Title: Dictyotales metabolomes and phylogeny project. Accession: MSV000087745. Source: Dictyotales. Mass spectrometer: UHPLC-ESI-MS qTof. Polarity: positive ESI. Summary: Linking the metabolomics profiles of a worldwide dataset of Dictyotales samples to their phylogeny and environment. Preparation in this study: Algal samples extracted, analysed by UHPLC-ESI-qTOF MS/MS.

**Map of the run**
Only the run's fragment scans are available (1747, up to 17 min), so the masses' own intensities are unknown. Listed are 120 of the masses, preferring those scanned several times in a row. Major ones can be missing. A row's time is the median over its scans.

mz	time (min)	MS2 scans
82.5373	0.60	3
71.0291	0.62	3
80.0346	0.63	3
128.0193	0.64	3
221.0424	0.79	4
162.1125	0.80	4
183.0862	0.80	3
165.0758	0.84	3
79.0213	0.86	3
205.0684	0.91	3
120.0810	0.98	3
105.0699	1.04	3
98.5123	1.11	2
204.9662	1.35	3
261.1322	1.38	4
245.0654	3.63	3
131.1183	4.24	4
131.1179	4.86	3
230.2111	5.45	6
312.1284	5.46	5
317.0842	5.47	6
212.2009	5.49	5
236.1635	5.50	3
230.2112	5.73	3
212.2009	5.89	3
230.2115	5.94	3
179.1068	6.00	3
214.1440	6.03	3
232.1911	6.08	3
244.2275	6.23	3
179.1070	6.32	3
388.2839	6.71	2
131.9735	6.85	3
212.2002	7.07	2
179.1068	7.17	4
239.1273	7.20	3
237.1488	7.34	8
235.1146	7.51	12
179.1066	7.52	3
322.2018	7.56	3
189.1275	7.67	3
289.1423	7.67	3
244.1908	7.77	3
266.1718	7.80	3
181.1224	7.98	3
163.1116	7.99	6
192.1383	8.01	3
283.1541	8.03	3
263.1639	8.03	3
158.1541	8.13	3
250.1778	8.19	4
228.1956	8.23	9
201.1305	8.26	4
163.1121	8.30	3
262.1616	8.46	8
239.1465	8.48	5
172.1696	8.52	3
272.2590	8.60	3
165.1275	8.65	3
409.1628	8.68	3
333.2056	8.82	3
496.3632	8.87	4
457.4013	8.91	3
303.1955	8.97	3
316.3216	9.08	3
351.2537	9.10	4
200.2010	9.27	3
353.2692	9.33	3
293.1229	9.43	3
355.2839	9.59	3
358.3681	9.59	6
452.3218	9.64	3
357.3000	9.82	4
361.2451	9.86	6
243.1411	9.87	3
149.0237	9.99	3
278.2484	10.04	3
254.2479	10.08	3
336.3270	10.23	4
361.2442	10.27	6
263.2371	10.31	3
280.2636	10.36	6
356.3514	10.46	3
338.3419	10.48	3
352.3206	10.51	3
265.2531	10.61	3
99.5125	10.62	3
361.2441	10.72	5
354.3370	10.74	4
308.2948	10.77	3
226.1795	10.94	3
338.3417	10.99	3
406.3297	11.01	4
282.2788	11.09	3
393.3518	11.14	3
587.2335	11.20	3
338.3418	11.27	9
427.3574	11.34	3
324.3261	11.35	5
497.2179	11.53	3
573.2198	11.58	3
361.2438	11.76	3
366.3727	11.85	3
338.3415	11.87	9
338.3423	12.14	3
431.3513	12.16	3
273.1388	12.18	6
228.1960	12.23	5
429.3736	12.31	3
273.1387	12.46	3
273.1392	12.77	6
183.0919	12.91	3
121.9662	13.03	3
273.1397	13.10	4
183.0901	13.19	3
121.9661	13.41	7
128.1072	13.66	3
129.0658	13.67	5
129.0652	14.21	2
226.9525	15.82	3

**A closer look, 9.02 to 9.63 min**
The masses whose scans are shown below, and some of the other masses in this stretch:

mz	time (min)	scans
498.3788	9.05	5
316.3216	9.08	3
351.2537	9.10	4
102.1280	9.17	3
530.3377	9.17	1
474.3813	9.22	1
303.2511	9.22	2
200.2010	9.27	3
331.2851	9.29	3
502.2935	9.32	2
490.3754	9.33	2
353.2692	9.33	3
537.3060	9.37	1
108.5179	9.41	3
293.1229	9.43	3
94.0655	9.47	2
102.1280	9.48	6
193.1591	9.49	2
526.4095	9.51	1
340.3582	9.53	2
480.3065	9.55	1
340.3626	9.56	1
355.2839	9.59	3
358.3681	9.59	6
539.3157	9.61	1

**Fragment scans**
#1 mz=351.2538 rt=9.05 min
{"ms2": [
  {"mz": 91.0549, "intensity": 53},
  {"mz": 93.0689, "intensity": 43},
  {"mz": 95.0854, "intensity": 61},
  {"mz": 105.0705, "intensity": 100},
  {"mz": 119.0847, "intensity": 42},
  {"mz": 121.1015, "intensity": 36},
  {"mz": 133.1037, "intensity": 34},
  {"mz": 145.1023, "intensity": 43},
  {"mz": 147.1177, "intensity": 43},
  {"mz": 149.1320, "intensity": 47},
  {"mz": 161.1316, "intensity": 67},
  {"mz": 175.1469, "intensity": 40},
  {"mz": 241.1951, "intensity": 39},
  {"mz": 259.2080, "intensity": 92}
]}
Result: A weak lead: MG 18:4, C21H34O4, [M+H]+.

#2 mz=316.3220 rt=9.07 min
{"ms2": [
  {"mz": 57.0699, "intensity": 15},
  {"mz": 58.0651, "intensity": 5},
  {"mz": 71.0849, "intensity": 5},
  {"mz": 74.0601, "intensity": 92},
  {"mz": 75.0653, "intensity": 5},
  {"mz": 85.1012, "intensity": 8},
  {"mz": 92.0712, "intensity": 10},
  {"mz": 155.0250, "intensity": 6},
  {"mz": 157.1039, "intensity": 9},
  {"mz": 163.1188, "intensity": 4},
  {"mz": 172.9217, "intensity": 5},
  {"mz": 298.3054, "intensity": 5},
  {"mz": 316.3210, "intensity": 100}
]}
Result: Best ion formula, uncertain: C19H42NO2+. This scan alone may not settle the call. Estimated probability 0.78.
Peaks: m/z 316.3210 C19H42NO2+ precursor; m/z 92.0712 C3H10NO2+; m/z 85.1012 C6H13+; m/z 74.0601 C3H8NO+; m/z 71.0849 C5H11+; m/z 58.0651 C3H8N+; m/z 57.0699 C4H9+
Chance of each structure: 0.11 1-O-hexadecyl-2-amino-glycerol, CCCCCCCCCCCCCCCCOCC(N)CO as [M+H]+; 0.03 FA 19:0, CCCCCCCCCCCCCCCCCCC(=O)O as [M+NH4]+; 0.86 none of these

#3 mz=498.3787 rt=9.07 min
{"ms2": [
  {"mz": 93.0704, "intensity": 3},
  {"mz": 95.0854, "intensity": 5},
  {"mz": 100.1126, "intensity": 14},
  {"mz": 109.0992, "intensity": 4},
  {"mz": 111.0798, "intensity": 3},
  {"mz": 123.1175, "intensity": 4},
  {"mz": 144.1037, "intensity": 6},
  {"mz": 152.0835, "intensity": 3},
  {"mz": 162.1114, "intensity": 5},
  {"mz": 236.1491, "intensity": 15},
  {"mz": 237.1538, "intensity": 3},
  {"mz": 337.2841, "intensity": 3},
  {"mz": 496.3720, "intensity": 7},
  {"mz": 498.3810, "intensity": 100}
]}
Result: Best ion formula, uncertain: C28H52NO6+.

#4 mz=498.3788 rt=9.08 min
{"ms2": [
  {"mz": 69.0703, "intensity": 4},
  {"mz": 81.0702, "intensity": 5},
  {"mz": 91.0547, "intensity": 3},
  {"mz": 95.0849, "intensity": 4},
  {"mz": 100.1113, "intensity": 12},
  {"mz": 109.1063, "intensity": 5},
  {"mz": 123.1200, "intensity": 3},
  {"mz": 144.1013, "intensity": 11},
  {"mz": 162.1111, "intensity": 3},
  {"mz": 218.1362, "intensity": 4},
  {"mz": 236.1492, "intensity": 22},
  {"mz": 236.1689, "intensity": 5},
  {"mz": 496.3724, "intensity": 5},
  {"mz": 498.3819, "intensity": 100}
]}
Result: Level 3: LDGTS 18:2 | C28H51NO6 | [M+H]+.
Peaks: m/z 498.3819 C28H52NO6+ precursor; m/z 236.1492 C10H22NO5+; m/z 144.1013 C7H14NO2+; m/z 100.1113 C6H14N+; m/z 95.0849 C7H11+; m/z 91.0547 C7H7+; m/z 81.0702 C6H9+; m/z 69.0703 C5H9+

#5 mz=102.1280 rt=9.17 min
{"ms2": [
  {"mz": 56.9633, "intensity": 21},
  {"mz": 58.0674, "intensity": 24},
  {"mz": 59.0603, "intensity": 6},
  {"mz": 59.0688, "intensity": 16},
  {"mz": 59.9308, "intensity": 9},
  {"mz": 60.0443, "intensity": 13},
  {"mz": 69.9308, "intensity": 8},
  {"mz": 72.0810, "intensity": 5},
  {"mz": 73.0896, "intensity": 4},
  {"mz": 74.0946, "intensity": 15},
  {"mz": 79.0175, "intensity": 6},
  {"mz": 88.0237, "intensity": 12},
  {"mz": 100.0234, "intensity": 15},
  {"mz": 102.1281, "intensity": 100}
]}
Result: Ion formula C6H16N+; adduct and structure open. This scan alone may not settle the call. Much of the strong signal is not assigned to this ion.

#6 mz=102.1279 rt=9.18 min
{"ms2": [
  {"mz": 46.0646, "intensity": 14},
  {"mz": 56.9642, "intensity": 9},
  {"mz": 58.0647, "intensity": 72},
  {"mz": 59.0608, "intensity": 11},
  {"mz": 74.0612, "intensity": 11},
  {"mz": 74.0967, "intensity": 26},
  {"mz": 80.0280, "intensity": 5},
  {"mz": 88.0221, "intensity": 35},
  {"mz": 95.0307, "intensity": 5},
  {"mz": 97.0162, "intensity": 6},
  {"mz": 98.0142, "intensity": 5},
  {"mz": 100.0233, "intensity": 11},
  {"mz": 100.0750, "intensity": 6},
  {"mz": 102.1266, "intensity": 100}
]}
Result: [M+H]+ of C6H15N; best candidate, uncertain: Triethylamine, CCN(CC)CC. Estimated probability 0.62.
Peaks: m/z 102.1266 C6H16N+ precursor; m/z 74.0967 C4H12N+ (loss of C2H4); m/z 58.0647 C3H8N+ (loss of C3H8); m/z 46.0646 C2H8N+ (loss of C4H8)
Chance of each structure for C6H15N [M+H]+: 0.62 Triethylamine, CCN(CC)CC; 0.38 none of these

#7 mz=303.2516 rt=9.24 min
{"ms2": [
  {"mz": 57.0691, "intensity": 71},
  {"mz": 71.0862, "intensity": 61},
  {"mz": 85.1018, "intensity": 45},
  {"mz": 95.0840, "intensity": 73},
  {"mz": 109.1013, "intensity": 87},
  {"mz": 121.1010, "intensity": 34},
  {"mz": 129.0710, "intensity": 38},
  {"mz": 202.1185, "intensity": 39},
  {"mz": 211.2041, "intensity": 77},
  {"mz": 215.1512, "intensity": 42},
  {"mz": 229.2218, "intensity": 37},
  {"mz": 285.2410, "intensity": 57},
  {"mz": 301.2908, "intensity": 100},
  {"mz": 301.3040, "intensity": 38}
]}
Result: Ion formula C17H35O4+; adduct and structure open. Much of the strong signal is not assigned to this ion.

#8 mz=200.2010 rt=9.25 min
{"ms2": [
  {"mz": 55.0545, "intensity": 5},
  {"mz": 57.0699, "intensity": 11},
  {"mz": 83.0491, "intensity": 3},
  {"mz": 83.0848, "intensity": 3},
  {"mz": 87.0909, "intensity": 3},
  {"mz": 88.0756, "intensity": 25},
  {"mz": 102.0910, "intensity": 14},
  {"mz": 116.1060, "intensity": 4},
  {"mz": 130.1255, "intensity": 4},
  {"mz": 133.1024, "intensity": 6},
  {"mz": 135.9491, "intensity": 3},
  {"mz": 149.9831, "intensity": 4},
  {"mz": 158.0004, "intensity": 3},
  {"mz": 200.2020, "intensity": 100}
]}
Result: Likely formula C12H25NO ([M+H]+, ion C12H26NO+). Estimated probability 0.91.
Peaks: m/z 200.2020 C12H26NO+ precursor; m/z 102.0910 C5H12NO+ (loss of C7H14); m/z 88.0756 C4H10NO+ (loss of C8H16); m/z 83.0848 C6H11+ (loss of C6H15NO); m/z 83.0491 C5H7O+; m/z 57.0699 C4H9+ (loss of C8H17NO); m/z 55.0545 C4H7+ (loss of C8H19NO)
Chance of each structure for C12H25NO [M+H]+: 0.47 Dodecanamide, CCCCCCCCCCCC(N)=O; 0.53 none of these

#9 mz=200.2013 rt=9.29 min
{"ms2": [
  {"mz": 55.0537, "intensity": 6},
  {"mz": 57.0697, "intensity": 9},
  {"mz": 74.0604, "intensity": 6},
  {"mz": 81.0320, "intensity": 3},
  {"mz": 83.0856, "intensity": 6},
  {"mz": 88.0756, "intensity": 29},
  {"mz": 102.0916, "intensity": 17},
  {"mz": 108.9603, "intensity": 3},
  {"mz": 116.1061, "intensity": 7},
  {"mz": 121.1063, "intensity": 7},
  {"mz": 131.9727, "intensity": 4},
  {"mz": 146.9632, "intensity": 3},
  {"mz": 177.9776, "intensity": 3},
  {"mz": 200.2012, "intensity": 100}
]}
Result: Likely formula C12H25NO ([M+H]+, ion C12H26NO+). Estimated probability 0.89.
Peaks: m/z 200.2012 C12H26NO+ precursor; m/z 116.1061 C6H14NO+ (loss of C6H12); m/z 102.0916 C5H12NO+ (loss of C7H14); m/z 88.0756 C4H10NO+ (loss of C8H16); m/z 83.0856 C6H11+ (loss of C6H15NO); m/z 74.0604 C3H8NO+ (loss of C9H18); m/z 57.0697 C4H9+ (loss of C8H17NO); m/z 55.0537 C4H7+ (loss of C8H19NO)
Chance of each structure for C12H25NO [M+H]+: 0.47 Dodecanamide, CCCCCCCCCCCC(N)=O; 0.53 none of these

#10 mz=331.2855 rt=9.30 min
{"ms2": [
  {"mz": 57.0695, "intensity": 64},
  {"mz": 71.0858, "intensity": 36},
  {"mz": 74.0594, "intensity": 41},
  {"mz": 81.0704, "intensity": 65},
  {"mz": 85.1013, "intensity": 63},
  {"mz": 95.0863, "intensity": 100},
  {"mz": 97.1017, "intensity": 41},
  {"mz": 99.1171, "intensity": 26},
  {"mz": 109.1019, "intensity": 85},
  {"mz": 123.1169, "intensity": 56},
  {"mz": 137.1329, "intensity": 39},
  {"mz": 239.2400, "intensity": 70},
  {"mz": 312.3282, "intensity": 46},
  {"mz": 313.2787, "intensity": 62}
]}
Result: Best ion formula, uncertain: C19H39O4+. Estimated probability 0.88.
Peaks: m/z 137.1329 C10H17+; m/z 123.1169 C9H15+; m/z 109.1019 C8H13+; m/z 99.1171 C7H15+; m/z 97.1017 C7H13+; m/z 95.0863 C7H11+; m/z 85.1013 C6H13+; m/z 81.0704 C6H9+; m/z 71.0858 C5H11+; m/z 57.0695 C4H9+

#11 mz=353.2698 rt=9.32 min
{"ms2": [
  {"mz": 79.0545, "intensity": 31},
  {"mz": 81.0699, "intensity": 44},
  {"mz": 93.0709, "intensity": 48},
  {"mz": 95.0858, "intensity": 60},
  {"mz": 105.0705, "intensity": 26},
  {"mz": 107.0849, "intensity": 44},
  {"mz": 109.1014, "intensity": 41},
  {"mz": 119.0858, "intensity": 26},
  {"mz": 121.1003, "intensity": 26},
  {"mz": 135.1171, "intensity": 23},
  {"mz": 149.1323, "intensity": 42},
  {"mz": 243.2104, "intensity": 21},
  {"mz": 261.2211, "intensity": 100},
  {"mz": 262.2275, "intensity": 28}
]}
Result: A weak lead: MG 18:3, C21H36O4, [M+H]+. Estimated probability 0.56.
Peaks: m/z 261.2211 C18H29O+ (loss of C3H8O3); m/z 243.2104 C18H27+; m/z 149.1323 C11H17+; m/z 135.1171 C10H15+; m/z 121.1003 C9H13+; m/z 119.0858 C9H11+; m/z 109.1014 C8H13+; m/z 107.0849 C8H11+; m/z 105.0705 C8H9+; m/z 95.0858 C7H11+; m/z 93.0709 C7H9+; m/z 81.0699 C6H9+; m/z 79.0545 C6H7+

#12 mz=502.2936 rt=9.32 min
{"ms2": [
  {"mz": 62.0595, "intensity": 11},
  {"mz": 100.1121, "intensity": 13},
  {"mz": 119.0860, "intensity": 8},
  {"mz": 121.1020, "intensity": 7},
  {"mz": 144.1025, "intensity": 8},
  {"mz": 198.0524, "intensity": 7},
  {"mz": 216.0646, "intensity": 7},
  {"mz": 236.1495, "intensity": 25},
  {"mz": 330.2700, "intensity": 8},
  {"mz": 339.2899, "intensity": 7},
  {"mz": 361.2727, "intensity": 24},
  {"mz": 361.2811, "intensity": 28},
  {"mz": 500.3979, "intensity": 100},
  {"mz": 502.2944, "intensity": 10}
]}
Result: Fragments with one fitting formula: 144.1025 C7H14NO2+, 121.1020 C9H13+, 119.0860 C9H11+, 100.1121 C6H14N+, 62.0595 C2H8NO+. No confident formula. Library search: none.

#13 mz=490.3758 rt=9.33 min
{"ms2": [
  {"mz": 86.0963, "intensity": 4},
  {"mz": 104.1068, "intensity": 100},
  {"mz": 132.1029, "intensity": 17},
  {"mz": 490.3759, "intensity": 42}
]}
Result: [M+H]+ of C26H51NO7; probably LDGCC 16:0, CCCCCCCCCCCCCCCC(=O)OCC(O)COC(OCC[N+](C)(C)C)C(=O)[O-] or a near isomer. Estimated probability 0.82.
Peaks: m/z 490.3759 C26H52NO7+ precursor; m/z 132.1029 C6H14NO2+; m/z 104.1068 C5H14NO+; m/z 86.0963 C5H12N+

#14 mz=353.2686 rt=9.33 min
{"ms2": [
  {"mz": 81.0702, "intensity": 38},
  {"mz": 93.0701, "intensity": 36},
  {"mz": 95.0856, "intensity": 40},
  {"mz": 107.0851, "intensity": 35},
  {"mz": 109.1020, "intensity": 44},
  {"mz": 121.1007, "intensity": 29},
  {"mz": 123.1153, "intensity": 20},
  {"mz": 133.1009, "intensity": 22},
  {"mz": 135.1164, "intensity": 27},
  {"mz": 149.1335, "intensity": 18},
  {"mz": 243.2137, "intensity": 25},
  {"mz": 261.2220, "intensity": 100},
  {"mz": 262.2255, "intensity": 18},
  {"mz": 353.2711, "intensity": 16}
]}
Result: A weak lead: MG 18:3, C21H36O4, [M+H]+. Estimated probability 0.56.
Peaks: m/z 353.2711 C21H37O4+ precursor; m/z 261.2220 C18H29O+ (loss of C3H8O3); m/z 149.1335 C11H17+; m/z 135.1164 C10H15+; m/z 133.1009 C10H13+; m/z 121.1007 C9H13+; m/z 109.1020 C8H13+; m/z 107.0851 C8H11+; m/z 95.0856 C7H11+; m/z 93.0701 C7H9+; m/z 81.0702 C6H9+

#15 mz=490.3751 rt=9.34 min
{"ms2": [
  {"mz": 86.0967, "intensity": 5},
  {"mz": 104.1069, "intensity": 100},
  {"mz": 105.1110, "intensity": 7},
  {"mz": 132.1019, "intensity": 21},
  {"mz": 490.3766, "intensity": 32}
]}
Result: [M+H]+ of C26H51NO7; probably LDGCC 16:0, CCCCCCCCCCCCCCCC(=O)OCC(O)COC(OCC[N+](C)(C)C)C(=O)[O-] or a near isomer. Estimated probability 0.81.
Peaks: m/z 490.3766 C26H52NO7+ precursor; m/z 132.1019 C6H14NO2+; m/z 104.1069 C5H14NO+; m/z 86.0967 C5H12N+

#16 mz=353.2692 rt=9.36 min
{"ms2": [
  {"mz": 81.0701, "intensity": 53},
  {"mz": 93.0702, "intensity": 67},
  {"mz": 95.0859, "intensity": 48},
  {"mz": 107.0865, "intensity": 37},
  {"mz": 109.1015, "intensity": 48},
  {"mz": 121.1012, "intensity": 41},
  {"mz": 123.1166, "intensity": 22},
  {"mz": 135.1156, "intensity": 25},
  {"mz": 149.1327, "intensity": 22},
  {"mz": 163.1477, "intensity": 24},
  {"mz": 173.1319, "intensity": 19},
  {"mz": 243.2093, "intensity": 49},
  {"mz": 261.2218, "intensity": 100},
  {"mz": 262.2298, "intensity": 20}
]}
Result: A weak lead: MG 18:3, C21H36O4, [M+H]+. Estimated probability 0.57.
Peaks: m/z 262.2298 C18H30O+•; m/z 261.2218 C18H29O+ (loss of C3H8O3); m/z 173.1319 C13H17+; m/z 163.1477 C12H19+ (loss of C9H18O4); m/z 149.1327 C11H17+; m/z 123.1166 C9H15+; m/z 121.1012 C9H13+; m/z 109.1015 C8H13+; m/z 107.0865 C8H11+; m/z 95.0859 C7H11+; m/z 93.0702 C7H9+; m/z 81.0701 C6H9+

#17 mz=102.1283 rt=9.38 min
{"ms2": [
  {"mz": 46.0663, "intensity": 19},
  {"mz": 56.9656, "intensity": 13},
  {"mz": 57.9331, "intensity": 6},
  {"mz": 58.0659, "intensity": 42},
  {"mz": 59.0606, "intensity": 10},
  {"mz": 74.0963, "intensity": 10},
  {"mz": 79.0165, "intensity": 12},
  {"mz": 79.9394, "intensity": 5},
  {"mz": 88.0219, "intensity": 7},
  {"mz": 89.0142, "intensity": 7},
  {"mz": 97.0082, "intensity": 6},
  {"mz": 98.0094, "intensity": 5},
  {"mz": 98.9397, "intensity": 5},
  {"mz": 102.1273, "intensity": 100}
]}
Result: [M+H]+ of C6H15N; best candidate, uncertain: Triethylamine, CCN(CC)CC.

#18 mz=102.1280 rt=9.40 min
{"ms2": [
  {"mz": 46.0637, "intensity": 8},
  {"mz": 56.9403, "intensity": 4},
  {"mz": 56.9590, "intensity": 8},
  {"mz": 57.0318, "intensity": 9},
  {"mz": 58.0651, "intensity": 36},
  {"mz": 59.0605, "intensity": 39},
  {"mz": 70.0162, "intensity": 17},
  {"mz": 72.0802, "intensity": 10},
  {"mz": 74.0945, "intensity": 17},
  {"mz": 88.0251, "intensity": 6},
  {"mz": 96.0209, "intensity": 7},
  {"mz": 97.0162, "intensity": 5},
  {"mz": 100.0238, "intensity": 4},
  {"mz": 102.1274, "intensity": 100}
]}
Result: Ion formula C6H16N+; adduct and structure open. This scan alone may not settle the call.

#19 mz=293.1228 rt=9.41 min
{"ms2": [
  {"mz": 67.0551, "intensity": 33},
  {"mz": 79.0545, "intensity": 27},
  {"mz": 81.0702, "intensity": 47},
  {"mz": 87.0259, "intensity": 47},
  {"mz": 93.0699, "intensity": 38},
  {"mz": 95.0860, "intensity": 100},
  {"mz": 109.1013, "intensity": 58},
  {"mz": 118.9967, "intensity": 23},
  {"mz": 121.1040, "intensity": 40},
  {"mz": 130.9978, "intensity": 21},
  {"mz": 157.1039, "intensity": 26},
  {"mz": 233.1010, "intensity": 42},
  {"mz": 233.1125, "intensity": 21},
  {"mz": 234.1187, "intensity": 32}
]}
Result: Best ion formula, uncertain: C12H21O8+.

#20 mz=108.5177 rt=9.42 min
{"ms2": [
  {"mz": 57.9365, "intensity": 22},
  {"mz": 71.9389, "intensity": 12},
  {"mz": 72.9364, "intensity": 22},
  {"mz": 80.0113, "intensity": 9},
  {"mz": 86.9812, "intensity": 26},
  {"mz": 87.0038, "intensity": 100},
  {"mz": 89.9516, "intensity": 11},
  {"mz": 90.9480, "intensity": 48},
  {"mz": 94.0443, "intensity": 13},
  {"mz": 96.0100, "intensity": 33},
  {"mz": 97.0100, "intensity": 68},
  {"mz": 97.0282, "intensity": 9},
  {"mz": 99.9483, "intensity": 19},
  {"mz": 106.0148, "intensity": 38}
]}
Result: No confident formula. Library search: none.

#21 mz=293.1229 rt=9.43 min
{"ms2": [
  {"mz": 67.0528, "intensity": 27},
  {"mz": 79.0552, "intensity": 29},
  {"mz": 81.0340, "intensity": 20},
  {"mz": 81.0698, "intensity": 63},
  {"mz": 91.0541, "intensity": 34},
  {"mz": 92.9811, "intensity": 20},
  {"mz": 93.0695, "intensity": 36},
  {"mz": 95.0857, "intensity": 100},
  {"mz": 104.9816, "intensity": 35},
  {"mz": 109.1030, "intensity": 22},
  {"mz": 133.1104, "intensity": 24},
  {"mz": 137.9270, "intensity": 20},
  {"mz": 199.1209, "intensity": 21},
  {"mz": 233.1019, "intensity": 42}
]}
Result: Best ion formula, uncertain: C12H21O8+.

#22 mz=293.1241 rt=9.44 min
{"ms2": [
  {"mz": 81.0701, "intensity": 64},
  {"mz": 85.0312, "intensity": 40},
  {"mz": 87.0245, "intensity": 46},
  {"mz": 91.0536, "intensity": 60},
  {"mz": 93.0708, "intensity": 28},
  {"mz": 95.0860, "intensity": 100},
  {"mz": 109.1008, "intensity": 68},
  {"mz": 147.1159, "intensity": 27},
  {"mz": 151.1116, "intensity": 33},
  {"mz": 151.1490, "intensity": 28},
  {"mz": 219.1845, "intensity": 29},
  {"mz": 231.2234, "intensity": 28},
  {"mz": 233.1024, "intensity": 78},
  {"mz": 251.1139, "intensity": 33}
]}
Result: Losses from the precursor: C2H2O to 251.1139. Fragments with one fitting formula: 109.1008 C8H13+, 95.0860 C7H11+, 93.0708 C7H9+, 91.0536 C7H7+, 81.0701 C6H9+. Possible markers: 91.0536 (benzyl or tropylium). Tentative formulas, best first: C13H17N4O4+ 0.20; C12H21O8+ 0.10. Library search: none.

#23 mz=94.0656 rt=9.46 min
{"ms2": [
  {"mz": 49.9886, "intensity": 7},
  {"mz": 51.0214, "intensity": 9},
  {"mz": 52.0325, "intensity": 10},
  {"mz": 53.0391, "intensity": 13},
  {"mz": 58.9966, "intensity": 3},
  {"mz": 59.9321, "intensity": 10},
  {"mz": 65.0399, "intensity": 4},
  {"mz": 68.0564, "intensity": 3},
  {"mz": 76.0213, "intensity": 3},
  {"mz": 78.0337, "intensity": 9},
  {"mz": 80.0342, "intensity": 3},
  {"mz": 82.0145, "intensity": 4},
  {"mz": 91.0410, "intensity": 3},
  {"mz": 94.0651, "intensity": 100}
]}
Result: Ion formula C6H8N+; adduct and structure open. This scan alone may not settle the call.

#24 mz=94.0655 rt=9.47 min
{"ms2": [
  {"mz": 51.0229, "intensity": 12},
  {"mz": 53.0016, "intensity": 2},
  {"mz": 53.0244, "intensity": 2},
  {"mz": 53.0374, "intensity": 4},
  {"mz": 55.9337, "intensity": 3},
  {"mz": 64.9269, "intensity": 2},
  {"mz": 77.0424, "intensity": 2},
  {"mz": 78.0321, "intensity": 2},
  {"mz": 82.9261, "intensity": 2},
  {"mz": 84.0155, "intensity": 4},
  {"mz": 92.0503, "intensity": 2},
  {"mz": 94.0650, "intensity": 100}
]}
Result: Best ion formula, uncertain: C6H8N+.

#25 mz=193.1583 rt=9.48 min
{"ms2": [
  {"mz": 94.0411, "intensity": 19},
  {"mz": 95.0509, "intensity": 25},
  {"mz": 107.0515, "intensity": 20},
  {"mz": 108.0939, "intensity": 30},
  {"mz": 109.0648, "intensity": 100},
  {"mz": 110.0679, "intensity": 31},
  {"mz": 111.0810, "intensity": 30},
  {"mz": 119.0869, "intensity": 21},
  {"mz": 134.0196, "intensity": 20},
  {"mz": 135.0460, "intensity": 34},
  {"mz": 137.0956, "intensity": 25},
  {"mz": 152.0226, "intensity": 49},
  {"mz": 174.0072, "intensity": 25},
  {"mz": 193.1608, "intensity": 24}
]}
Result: Ion formula C13H21O+; adduct and structure open. Much of the strong signal is not assigned to this ion.

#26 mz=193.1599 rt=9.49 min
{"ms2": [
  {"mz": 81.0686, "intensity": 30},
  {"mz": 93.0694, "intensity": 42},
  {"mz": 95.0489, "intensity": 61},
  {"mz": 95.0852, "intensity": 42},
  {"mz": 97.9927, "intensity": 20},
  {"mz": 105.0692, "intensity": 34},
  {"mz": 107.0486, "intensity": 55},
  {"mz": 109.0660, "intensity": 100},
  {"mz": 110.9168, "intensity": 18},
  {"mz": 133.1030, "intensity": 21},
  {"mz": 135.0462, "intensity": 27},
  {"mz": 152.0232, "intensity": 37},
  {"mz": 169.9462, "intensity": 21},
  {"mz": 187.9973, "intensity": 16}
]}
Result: Fragments with one fitting formula: 105.0692 C8H9+, 95.0852 C7H11+, 93.0694 C7H9+. No confident formula. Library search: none.

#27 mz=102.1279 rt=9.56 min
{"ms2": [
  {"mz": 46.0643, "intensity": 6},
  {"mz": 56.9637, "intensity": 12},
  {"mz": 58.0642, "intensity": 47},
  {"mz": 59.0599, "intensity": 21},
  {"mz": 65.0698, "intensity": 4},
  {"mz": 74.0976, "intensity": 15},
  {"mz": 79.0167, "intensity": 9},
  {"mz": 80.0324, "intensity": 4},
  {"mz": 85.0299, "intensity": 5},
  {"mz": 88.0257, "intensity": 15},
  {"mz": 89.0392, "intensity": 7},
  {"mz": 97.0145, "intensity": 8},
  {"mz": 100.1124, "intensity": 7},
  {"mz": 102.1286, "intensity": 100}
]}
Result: Ion formula C6H16N+; adduct and structure open. This scan alone may not settle the call.

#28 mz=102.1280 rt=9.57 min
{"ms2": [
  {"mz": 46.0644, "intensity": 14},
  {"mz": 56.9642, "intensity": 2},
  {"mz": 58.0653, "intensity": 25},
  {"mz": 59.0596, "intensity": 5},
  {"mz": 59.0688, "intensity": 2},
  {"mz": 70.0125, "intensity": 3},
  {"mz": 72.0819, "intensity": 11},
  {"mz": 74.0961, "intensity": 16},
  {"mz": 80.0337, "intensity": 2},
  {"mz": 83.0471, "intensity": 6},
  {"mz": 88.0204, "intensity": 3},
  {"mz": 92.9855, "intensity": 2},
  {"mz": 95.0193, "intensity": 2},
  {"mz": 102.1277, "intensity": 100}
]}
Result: [M+H]+ of C6H15N; best candidate, uncertain: Triethylamine, CCN(CC)CC. Estimated probability 0.61. Class: Organonitrogen compounds. This scan alone may not settle the call.
Peaks: m/z 102.1277 C6H16N+ precursor; m/z 74.0961 C4H12N+ (loss of C2H4); m/z 58.0653 C3H8N+ (loss of C3H8); m/z 46.0644 C2H8N+ (loss of C4H8)
Chance of each structure for C6H15N [M+H]+: 0.61 Triethylamine, CCN(CC)CC; 0.39 none of these

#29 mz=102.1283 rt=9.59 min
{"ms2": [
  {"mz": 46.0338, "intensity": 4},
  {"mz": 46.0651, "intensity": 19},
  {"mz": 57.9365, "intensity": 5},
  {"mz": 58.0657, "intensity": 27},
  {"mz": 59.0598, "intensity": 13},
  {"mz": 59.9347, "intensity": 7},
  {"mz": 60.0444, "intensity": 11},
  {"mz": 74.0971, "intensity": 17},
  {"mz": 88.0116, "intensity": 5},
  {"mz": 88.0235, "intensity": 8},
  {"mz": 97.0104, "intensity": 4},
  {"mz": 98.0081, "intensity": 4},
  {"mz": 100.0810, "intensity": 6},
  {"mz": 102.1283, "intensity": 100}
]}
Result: Losses from the precursor: C2H4 to 74.0971, C4H8 to 46.0651. Fragments with one fitting formula: 74.0971 C4H12N+, 58.0657 C3H8N+, 46.0651 C2H8N+. No confident formula. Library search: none.

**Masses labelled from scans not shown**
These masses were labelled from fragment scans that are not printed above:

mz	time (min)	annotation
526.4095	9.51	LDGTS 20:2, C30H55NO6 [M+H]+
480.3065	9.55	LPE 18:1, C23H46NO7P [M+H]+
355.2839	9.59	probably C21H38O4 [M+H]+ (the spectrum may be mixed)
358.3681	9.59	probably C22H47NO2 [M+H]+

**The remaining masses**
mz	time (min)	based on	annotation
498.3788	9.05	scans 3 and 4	LDGTS 18:2, C28H51NO6 [M+H]+
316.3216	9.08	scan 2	tentatively C19H42NO2+
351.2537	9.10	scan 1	tentatively MG 18:4, C21H34O4 [M+H]+
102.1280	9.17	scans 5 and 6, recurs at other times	tentatively Triethylamine, C6H15N [M+H]+, usually a lab contaminant (perhaps background, or a peak's tail)
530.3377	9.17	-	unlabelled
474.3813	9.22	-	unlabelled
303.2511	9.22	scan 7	probably C17H35O4+ (the spectrum may be mixed)
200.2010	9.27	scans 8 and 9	probably C12H25NO [M+H]+
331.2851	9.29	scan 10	tentatively C19H39O4+
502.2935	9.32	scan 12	unlabelled
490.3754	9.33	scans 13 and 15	likely LDGCC 16:0 or an isomer, C26H51NO7 [M+H]+
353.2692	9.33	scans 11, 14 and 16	tentatively MG 18:3, C21H36O4 [M+H]+
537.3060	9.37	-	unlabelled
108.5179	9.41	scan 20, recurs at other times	unlabelled (perhaps background, or a peak's tail)
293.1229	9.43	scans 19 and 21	tentatively C12H21O8+
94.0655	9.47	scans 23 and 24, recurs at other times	probably C6H8N+ (perhaps background, or a peak's tail)
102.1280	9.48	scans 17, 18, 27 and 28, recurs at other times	tentatively Triethylamine, C6H15N [M+H]+, usually a lab contaminant (perhaps background, or a peak's tail)
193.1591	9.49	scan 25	probably C13H21O+ (the spectrum may be mixed)
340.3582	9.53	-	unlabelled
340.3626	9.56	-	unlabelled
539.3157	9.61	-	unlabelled